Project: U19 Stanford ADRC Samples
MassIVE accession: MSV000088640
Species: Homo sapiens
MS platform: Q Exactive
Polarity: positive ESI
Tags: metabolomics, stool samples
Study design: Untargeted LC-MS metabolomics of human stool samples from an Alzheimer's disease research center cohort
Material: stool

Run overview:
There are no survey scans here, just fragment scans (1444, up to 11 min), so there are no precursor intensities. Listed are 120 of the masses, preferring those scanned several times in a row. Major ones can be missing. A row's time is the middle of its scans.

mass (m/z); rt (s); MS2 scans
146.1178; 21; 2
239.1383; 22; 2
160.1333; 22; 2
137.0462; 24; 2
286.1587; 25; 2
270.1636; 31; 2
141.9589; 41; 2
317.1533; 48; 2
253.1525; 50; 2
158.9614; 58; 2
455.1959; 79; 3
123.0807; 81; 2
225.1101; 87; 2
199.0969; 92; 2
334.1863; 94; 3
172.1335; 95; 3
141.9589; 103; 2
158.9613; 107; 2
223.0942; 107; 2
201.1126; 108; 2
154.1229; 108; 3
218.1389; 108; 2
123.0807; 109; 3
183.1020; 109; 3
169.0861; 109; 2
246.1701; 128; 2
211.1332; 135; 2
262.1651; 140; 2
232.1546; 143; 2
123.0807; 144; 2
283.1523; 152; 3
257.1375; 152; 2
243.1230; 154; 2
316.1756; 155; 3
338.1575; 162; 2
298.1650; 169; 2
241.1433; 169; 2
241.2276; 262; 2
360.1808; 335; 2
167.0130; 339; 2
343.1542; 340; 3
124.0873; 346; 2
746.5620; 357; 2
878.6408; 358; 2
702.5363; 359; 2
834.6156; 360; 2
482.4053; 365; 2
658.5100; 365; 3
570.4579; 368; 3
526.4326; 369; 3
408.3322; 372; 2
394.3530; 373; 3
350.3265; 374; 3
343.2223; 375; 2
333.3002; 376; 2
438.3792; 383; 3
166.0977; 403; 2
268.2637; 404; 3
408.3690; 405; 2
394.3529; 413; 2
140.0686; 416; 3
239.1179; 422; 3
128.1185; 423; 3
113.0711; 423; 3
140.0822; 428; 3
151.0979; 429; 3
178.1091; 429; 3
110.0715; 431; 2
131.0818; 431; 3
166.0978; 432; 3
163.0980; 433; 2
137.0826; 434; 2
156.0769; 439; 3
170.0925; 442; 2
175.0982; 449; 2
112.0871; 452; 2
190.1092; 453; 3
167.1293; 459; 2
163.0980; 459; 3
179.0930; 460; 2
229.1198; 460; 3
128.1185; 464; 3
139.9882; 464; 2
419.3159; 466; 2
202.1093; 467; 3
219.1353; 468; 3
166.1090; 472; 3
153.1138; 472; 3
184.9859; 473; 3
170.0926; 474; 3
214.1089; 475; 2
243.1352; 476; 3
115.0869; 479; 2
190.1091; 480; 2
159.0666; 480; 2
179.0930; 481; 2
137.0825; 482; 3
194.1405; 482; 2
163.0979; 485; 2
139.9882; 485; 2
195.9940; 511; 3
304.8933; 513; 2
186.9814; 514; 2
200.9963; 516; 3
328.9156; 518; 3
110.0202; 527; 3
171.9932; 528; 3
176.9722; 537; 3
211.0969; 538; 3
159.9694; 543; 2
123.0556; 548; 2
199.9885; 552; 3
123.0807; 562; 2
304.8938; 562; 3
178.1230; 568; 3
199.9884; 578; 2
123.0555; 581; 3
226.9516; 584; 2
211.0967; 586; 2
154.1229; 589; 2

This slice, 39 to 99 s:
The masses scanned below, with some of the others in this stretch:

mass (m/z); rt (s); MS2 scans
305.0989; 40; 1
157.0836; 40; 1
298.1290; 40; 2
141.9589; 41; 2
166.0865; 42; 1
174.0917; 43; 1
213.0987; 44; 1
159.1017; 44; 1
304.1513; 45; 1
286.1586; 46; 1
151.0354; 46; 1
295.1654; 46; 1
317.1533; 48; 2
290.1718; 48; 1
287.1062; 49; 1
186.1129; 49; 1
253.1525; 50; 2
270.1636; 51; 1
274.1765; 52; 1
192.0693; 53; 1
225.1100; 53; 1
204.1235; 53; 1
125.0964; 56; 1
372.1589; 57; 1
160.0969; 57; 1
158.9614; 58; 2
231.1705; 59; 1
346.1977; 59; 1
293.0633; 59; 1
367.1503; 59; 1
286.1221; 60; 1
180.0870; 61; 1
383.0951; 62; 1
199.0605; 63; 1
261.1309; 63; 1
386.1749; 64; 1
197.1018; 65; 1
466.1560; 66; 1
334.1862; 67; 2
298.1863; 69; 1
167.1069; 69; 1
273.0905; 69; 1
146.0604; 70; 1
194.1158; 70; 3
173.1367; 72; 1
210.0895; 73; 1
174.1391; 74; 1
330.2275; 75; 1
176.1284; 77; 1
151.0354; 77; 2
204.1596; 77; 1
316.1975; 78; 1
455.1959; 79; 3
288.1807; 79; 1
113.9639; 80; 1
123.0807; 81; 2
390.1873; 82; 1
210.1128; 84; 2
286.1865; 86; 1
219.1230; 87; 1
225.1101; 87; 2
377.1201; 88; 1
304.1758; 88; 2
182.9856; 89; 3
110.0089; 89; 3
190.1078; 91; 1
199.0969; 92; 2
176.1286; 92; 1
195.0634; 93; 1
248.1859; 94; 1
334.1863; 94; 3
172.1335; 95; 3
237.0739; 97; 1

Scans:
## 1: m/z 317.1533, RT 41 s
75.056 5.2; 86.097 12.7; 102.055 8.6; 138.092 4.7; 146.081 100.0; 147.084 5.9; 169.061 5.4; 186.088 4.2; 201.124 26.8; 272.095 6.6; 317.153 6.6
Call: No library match. Candidate ion formulas, none certain: C14H25N2O4S+, score 0.57. If right, neutral C14H24N2O4S, [M+H]+. If C14H25N2O4S+: fragments: 272.095 C12H18NO4S+, 201.124 C9H17N2O3+, 169.061 C7H9N2O3+, 146.081 C6H12NO3+, 138.092 C8H12NO+, 102.055 C4H8NO2+, 86.097 C5H12N+, 75.056 C2H7N2O+.

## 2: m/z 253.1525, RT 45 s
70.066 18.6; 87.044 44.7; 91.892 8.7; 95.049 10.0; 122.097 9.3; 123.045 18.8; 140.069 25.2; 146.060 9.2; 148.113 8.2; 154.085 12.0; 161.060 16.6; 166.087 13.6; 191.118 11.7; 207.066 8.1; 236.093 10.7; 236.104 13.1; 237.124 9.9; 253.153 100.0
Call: C11H22N2NaO3+; most likely C11H22N2O3 as [M+Na]+. No structure assigned. Likely class: Carboxylic acids and derivatives. A better scan would help confirm this.
Annotated peaks: 253.153 precursor; 166.087 C9H12NO2+; 154.085 C6H13NNaO2+ (loss of C5H9NO); 148.113 C10H14N+; 140.069 C5H11NNaO2+; 123.045 C7H7O2+; 122.097 C8H12N+; 95.049 C6H7O+; 87.044 C4H7O2+; 70.066 C4H8N+

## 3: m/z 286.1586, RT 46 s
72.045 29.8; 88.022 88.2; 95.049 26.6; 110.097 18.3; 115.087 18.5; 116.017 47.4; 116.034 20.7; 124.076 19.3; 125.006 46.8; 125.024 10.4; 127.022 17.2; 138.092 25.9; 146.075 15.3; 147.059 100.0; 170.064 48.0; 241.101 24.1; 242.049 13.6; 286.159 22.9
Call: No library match. Candidate ion formulas, none certain: C13H24N3O2S+, score 0.30. Losses from the precursor: C2H7N to 241.101. By mass alone: 138.092 C8H12NO+, 124.076 C7H10NO+, 115.087 C5H11N2O+, 110.097 C7H12N+, 95.049 C6H7O+, 72.045 C3H6NO+.

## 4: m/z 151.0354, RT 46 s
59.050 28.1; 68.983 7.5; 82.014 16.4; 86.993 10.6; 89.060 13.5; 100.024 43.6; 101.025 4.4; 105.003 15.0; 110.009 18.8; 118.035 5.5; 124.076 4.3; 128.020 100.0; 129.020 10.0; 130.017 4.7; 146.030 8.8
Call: Probably not a sample metabolite as such: magnesium adduct ion, MgC5H7N2O2+.

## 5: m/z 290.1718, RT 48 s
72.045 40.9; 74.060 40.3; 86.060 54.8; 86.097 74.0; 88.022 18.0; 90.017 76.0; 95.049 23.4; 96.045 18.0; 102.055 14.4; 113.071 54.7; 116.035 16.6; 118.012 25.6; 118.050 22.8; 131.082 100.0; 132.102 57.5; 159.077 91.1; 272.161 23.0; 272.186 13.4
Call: Ion formula probably C12H24N3O5+.
Ranked candidates for C12H23N3O5 [M+H]+: 0.05 Thr-Gly-Ile, CCC(C)C(NC(=O)CNC(=O)C(N)C(C)O)C(=O)O; 0.05 Thr-Gly-Leu, CC(C)CC(NC(=O)CNC(=O)C(N)C(C)O)C(=O)O; 0.04 Gly-Thr-Leu, CC(C)CC(NC(=O)C(NC(=O)CN)C(C)O)C(=O)O; 0.86 other
Annotated peaks: 272.161 C12H22N3O4+ (loss of H2O); 159.077 C6H11N2O3+; 132.102 C6H14NO2+; 131.082 C5H11N2O2+; 118.050 C4H8NO3+; 116.035 C4H6NO3+; 113.071 C5H9N2O+; 102.055 C4H8NO2+; 96.045 C5H6NO+; 95.049 C6H7O+; 86.097 C5H12N+; 86.060 C4H8NO+; 74.060 C3H8NO+; 72.045 C3H6NO+

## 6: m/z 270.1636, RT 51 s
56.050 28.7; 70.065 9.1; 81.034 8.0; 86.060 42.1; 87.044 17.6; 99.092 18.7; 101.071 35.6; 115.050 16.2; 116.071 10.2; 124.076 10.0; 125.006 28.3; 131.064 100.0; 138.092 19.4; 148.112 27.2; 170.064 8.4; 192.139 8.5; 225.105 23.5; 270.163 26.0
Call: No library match. Candidate ion formulas, none certain: C13H24N3OS+, score 0.49. Losses from the precursor: C2H7N to 225.105. By mass alone: 148.112 C10H14N+, 138.092 C8H12NO+, 124.076 C7H10NO+, 101.071 C4H9N2O+, 99.092 C5H11N2+, 86.060 C4H8NO+, 81.034 C5H5O+, 70.065 C4H8N+, 56.050 C3H6N+.

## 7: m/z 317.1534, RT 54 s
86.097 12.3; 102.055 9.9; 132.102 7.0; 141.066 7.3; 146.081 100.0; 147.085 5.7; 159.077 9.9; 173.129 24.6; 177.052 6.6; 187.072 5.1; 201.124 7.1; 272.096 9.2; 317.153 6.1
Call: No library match. Candidate ion formulas, none certain: C14H25N2O4S+, score 0.43. By mass alone: 173.129 C8H17N2O2+, 159.077 C6H11N2O3+, 146.081 C6H12NO3+, 141.066 C6H9N2O2+, 132.102 C6H14NO2+, 102.055 C4H8NO2+, 86.097 C5H12N+.

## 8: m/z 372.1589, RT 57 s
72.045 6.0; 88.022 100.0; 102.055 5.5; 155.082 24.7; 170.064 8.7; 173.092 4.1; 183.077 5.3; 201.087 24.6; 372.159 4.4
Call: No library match. Candidate ion formulas, none certain: C16H26N3O5S+, score 0.76. If right, neutral C16H25N3O5S, [M+H]+. If C16H26N3O5S+: assigned ions: 201.087 C8H13N2O4+, 183.077 C8H11N2O3+, 173.092 C7H13N2O3+, 170.064 C8H12NOS+, 155.082 C7H11N2O2+, 102.055 C4H8NO2+, 88.022 C3H6NS+, 72.045 C3H6NO+.

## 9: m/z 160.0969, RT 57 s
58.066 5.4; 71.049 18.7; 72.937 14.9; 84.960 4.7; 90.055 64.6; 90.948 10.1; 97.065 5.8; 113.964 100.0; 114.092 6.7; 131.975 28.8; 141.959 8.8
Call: C7H14NO3+; most likely C7H13NO3 as [M+H]+. No structure assigned. Much of the strong signal is not assigned to this ion.

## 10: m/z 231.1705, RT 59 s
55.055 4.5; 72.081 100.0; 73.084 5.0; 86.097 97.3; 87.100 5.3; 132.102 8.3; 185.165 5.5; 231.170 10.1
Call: C11H23N2O3+; most likely C11H22N2O3 as [M+H]+. No structure assigned.
Ranked candidates for C11H22N2O3 [M+H]+: 0.13 Valylleucine, CC(C)CC(NC(=O)C(N)C(C)C)C(=O)O; 0.09 ValylIsoleucine, CCC(C)C(NC(=O)C(N)C(C)C)C(=O)O; 0.78 other
Annotated peaks: 231.170 precursor; 185.165 C10H21N2O+ (loss of CH2O2); 132.102 C6H14NO2+ (loss of C5H9NO); 86.097 C5H12N+; 72.081 C4H10N+; 55.055 C4H7+

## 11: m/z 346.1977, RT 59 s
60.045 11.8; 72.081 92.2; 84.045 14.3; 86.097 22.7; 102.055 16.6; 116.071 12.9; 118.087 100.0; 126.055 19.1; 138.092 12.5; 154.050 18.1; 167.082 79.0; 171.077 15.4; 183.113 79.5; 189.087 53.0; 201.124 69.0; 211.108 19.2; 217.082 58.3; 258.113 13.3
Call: Tentatively Glu-Val-Val, CC(C)C(NC(=O)C(NC(=O)C(N)CCC(=O)O)C(C)C)C(=O)O or a related isomer (C15H27N3O6, [M+H]+). Likely class: Polypeptides.
Ranked candidates for C15H27N3O6 [M+H]+: 0.41 Glu-Val-Val, CC(C)C(NC(=O)C(NC(=O)C(N)CCC(=O)O)C(C)C)C(=O)O; 0.59 other
Annotated peaks: 217.082 C8H13N2O5+; 211.108 C10H15N2O3+; 201.124 C9H17N2O3+; 189.087 C7H13N2O4+; 183.113 C9H15N2O2+; 171.077 C7H11N2O3+; 167.082 C8H11N2O2+; 154.050 C7H8NO3+; 138.092 C8H12NO+; 126.055 C6H8NO2+; 118.087 C5H12NO2+; 116.071 C5H10NO2+; 102.055 C4H8NO2+; 86.097 C5H12N+; 84.045 C4H6NO+; 72.081 C4H10N+; 60.045 C2H6NO+

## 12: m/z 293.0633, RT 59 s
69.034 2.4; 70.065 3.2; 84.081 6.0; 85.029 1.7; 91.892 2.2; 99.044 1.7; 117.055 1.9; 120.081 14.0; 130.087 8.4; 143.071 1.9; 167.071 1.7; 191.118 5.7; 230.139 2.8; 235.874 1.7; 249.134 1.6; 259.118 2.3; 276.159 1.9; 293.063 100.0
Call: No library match. No formula scored well. By mass alone: 143.071 C7H11O3+, 130.087 C6H12NO2+, 117.055 C5H9O3+, 99.044 C5H7O2+, 85.029 C4H5O2+, 84.081 C5H10N+, 70.065 C4H8N+, 69.034 C4H5O+. Commonly read as 84.081 (lysine or pipecolate immonium), 70.065 (proline immonium), though other structures fit.

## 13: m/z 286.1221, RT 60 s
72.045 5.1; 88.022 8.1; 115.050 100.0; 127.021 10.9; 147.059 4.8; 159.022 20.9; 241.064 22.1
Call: Ion formula probably C12H20N3O3S+.
Annotated peaks: 241.064 C10H13N2O3S+ (loss of C2H7N); 159.022 C5H7N2O2S+; 147.059 C5H11N2OS+; 127.021 C6H7OS+; 115.050 C4H7N2O2+; 88.022 C3H6NS+; 72.045 C3H6NO+

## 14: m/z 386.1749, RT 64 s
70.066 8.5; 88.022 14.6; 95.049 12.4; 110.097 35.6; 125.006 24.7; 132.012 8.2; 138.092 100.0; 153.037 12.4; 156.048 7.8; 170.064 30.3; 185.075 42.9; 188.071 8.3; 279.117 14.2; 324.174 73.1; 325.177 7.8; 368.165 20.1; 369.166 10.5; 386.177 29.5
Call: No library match. Candidate ion formulas, none certain: C17H28N3O5S+, score 0.82. If right, neutral C17H27N3O5S, [M+H]+. If C17H28N3O5S+: fragment formulas: 368.165 C17H26N3O4S+, 324.174 C16H26N3O2S+, 279.117 C14H19N2O2S+, 188.071 C11H10NO2+, 185.075 C8H13N2OS+, 170.064 C8H12NOS+, 156.048 C7H10NOS+, 153.037 C8H9OS+, 138.092 C8H12NO+, 132.012 C4H6NO2S+, 125.006 C6H5OS+, 110.097 C7H12N+, 95.049 C6H7O+, 88.022 C3H6NS+, 70.066 C4H8N+. Losses from the precursor: H2O to 368.165.

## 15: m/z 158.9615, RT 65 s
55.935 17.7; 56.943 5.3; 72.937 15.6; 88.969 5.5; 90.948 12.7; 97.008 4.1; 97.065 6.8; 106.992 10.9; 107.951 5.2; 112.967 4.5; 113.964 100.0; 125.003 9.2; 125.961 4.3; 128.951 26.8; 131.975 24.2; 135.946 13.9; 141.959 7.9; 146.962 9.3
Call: Likely salt cluster ion.

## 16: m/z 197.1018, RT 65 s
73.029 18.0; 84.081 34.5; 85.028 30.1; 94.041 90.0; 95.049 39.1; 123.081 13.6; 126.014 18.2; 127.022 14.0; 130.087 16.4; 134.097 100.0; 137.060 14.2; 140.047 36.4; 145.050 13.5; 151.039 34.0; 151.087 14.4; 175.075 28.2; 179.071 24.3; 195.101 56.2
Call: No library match. No formula scored well. By mass alone: 151.087 C8H11N2O+, 130.087 C6H12NO2+, 84.081 C5H10N+. Commonly read as 84.081 (lysine or pipecolate immonium), though other structures fit.

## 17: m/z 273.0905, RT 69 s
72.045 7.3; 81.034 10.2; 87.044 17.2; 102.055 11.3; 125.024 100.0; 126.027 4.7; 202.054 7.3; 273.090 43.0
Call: Ion formula probably C11H17N2O4S+.
Annotated peaks: 273.090 precursor; 202.054 C8H12NO3S+ (loss of C3H5NO); 125.024 C6H5O3+; 102.055 C4H8NO2+; 87.044 C4H7O2+; 81.034 C5H5O+; 72.045 C3H6NO+

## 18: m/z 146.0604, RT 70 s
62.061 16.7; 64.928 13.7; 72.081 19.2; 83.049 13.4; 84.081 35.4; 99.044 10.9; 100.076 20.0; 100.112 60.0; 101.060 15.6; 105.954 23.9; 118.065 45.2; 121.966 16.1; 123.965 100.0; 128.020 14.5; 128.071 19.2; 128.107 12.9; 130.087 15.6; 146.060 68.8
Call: The ion is C9H8NO+. A better scan would help confirm this. Much of the strong signal is not assigned to this ion.

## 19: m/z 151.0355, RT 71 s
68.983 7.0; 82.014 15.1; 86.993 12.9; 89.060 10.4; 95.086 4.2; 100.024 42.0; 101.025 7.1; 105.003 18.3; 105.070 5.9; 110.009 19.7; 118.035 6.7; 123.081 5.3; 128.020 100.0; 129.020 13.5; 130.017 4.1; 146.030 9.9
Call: Probably not a sample metabolite as such: magnesium adduct ion, MgC5H7N2O2+.

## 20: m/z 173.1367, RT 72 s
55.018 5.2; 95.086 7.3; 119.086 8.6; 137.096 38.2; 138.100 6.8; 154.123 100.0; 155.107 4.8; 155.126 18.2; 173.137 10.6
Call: [M+H]+ of C9H17NO2, probably gabapentin, NCC1(CC(=O)O)CCCCC1. What was isolated is the M+1 isotope of that ion.

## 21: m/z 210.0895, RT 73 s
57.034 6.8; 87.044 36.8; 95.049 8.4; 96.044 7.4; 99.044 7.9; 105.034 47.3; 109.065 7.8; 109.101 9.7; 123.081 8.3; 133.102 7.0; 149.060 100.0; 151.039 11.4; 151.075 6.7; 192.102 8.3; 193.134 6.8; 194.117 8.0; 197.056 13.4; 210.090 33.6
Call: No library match. Candidate ion formulas, none certain: C7H17NO4P+, score 0.22. By mass alone: 133.102 C10H13+, 109.065 C7H9O+, 96.044 C5H6NO+, 95.049 C6H7O+, 87.044 C4H7O2+, 57.034 C3H5O+.

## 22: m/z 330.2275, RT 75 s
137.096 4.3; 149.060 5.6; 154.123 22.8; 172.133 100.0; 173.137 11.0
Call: Ion formula probably C17H32NO5+.
Annotated peaks: 172.133 C9H18NO2+; 154.123 C9H16NO+; 149.060 C9H9O2+; 137.096 C9H13O+

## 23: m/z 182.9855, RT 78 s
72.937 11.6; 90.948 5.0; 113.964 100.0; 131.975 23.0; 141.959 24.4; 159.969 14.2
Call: Likely inorganic or metal-containing ion.

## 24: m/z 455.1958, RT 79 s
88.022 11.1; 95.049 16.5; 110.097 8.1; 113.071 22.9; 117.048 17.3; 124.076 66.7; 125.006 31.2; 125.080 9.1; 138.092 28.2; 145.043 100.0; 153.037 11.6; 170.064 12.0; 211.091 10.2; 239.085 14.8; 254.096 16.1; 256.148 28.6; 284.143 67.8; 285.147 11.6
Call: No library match. Candidate ion formulas, none certain: C20H31N4O6S+, score 0.12. By mass alone: 138.092 C8H12NO+, 124.076 C7H10NO+, 113.071 C5H9N2O+, 110.097 C7H12N+, 95.049 C6H7O+.

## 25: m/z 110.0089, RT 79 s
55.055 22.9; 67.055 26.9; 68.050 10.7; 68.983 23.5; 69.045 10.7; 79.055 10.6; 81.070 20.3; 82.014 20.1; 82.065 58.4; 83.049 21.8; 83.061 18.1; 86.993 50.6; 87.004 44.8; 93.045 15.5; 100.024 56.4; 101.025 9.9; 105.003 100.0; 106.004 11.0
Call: Probably not a sample metabolite as such: magnesium adduct ion, MgC3H4NO2+.

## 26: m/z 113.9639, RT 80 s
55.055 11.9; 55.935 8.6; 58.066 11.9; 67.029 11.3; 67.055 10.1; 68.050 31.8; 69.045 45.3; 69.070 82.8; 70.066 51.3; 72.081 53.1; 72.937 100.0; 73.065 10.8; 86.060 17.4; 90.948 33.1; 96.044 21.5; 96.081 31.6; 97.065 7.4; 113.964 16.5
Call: Probably not a sample metabolite as such: iron adduct ion, FeC2H4NO+.

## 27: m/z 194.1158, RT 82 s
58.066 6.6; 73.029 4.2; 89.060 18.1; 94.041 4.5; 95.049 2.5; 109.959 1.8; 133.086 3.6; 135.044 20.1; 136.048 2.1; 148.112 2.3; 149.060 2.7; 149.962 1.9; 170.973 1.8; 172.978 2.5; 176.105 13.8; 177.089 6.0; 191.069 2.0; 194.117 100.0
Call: [M+Na]+ of C9H17NO2, probably gabapentin, NCC1(CC(=O)O)CCCCC1. Likely class: Carboxylic acids and derivatives.
Ranked candidates for C9H17NO2 [M+Na]+: 0.77 gabapentin, NCC1(CC(=O)O)CCCCC1; 0.23 other
Annotated peaks: 194.117 precursor; 177.089 C9H14NaO2+ (loss of NH3); 176.105 C9H15NNaO+ (loss of H2O); 95.049 C6H7O+; 94.041 C6H6O+•; 73.029 C3H5O2+; 58.066 C3H8N+

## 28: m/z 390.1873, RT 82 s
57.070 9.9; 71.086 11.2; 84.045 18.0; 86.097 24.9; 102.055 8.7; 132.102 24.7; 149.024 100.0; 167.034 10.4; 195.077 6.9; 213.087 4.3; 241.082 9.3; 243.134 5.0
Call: Tentatively Glu-Glu-Ile, CCC(C)C(NC(=O)C(CCC(=O)O)NC(=O)C(N)CCC(=O)O)C(=O)O or a related isomer (C16H27N3O8, [M+H]+). Likely class: Polypeptides.
Annotated peaks: 243.134 C11H19N2O4+; 241.082 C10H13N2O5+; 213.087 C9H13N2O4+; 195.077 C9H11N2O3+; 167.034 C8H7O4+; 149.024 C8H5O3+; 132.102 C6H14NO2+; 102.055 C4H8NO2+; 86.097 C5H12N+; 84.045 C4H6NO+; 71.086 C5H11+; 57.070 C4H9+

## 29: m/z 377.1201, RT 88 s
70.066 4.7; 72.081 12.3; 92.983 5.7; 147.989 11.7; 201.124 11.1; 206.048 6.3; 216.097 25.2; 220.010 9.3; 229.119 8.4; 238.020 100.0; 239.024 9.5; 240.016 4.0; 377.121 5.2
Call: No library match. Candidate ion formulas, none certain: C15H25N2O5S2+, score 0.52. If right, neutral C15H24N2O5S2, [M+H]+. If C15H25N2O5S2+: peaks explained: 238.020 C7H12NO4S2+, 229.119 C10H17N2O4+, 220.010 C7H10NO3S2+, 206.048 C7H12NO4S+, 201.124 C9H17N2O3+, 147.989 C4H6NOS2+, 72.081 C4H10N+, 70.066 C4H8N+.

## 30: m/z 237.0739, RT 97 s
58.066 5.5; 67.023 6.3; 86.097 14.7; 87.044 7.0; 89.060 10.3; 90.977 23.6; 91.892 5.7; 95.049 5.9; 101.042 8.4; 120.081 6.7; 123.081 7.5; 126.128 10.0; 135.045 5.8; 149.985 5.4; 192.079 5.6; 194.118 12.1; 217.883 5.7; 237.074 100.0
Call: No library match. No formula scored well. By mass alone: 123.081 C8H11O+, 95.049 C6H7O+, 89.060 C4H9O2+, 87.044 C4H7O2+, 86.097 C5H12N+, 58.066 C3H8N+. Commonly read as 89.060 (polyethylene glycol unit), 86.097 (leucine or isoleucine immonium), though other structures fit.

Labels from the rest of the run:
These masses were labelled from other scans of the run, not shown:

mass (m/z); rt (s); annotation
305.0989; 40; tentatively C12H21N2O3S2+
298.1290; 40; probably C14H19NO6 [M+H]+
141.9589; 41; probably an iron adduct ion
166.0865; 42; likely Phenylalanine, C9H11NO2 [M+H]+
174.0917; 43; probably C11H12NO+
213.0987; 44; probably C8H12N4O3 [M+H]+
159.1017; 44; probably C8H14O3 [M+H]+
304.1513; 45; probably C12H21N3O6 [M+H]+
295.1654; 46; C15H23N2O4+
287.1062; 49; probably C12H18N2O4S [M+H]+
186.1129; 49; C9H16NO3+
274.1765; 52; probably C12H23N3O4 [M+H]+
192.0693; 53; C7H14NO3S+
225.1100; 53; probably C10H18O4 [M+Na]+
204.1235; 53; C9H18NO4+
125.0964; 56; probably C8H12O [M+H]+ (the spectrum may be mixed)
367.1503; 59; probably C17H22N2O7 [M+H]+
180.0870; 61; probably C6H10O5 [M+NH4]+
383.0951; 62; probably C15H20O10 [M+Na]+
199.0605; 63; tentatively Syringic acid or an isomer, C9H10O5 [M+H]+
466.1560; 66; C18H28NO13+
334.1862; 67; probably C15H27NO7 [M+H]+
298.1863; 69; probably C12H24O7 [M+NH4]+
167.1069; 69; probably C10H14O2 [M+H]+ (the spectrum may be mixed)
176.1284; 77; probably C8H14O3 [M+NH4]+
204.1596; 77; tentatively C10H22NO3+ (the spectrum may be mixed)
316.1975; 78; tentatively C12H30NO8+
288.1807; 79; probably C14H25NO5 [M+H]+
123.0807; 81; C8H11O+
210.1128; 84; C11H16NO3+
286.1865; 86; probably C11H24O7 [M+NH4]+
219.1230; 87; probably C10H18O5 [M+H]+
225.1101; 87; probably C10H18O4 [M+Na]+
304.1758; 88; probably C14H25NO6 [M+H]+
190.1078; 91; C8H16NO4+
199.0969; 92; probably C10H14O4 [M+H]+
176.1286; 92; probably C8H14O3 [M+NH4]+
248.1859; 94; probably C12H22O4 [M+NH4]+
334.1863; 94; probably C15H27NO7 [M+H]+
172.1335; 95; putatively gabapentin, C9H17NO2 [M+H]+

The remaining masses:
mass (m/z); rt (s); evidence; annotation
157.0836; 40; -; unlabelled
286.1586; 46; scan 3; unlabelled
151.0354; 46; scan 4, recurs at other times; probably a magnesium adduct ion (perhaps background, or a peak's tail)
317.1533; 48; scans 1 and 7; unlabelled
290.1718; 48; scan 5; tentatively C12H24N3O5+
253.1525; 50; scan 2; probably C11H22N2O3 [M+Na]+
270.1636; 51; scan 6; unlabelled
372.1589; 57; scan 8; unlabelled
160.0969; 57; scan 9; probably C7H13NO3 [M+H]+ (the spectrum may be mixed)
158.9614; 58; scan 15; probably a salt cluster ion
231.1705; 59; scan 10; probably C11H22N2O3 [M+H]+
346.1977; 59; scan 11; tentatively Glu-Val-Val or an isomer, C15H27N3O6 [M+H]+
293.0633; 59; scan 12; unlabelled
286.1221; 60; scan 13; tentatively C12H20N3O3S+
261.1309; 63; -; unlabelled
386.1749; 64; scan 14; unlabelled
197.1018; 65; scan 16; unlabelled
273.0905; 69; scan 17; tentatively C11H17N2O4S+
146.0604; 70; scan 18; probably C9H8NO+ (the spectrum may be mixed)
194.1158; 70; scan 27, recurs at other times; likely gabapentin, C9H17NO2 [M+Na]+ (perhaps background, or a peak's tail)
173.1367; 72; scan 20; perhaps an isotope peak of C9H18NO2+
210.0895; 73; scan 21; unlabelled
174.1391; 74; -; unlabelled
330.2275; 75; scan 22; tentatively C17H32NO5+
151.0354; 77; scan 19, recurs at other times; probably a magnesium adduct ion (perhaps background, or a peak's tail)
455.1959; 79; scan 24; unlabelled
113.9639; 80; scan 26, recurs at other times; probably an iron adduct ion (perhaps background, or a peak's tail)
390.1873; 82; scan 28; tentatively Glu-Glu-Ile or an isomer, C16H27N3O8 [M+H]+
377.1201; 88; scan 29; unlabelled
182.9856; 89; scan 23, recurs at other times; probably an inorganic or metal-containing ion (perhaps background, or a peak's tail)
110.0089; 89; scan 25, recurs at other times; probably a magnesium adduct ion (perhaps background, or a peak's tail)
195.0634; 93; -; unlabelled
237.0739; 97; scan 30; unlabelled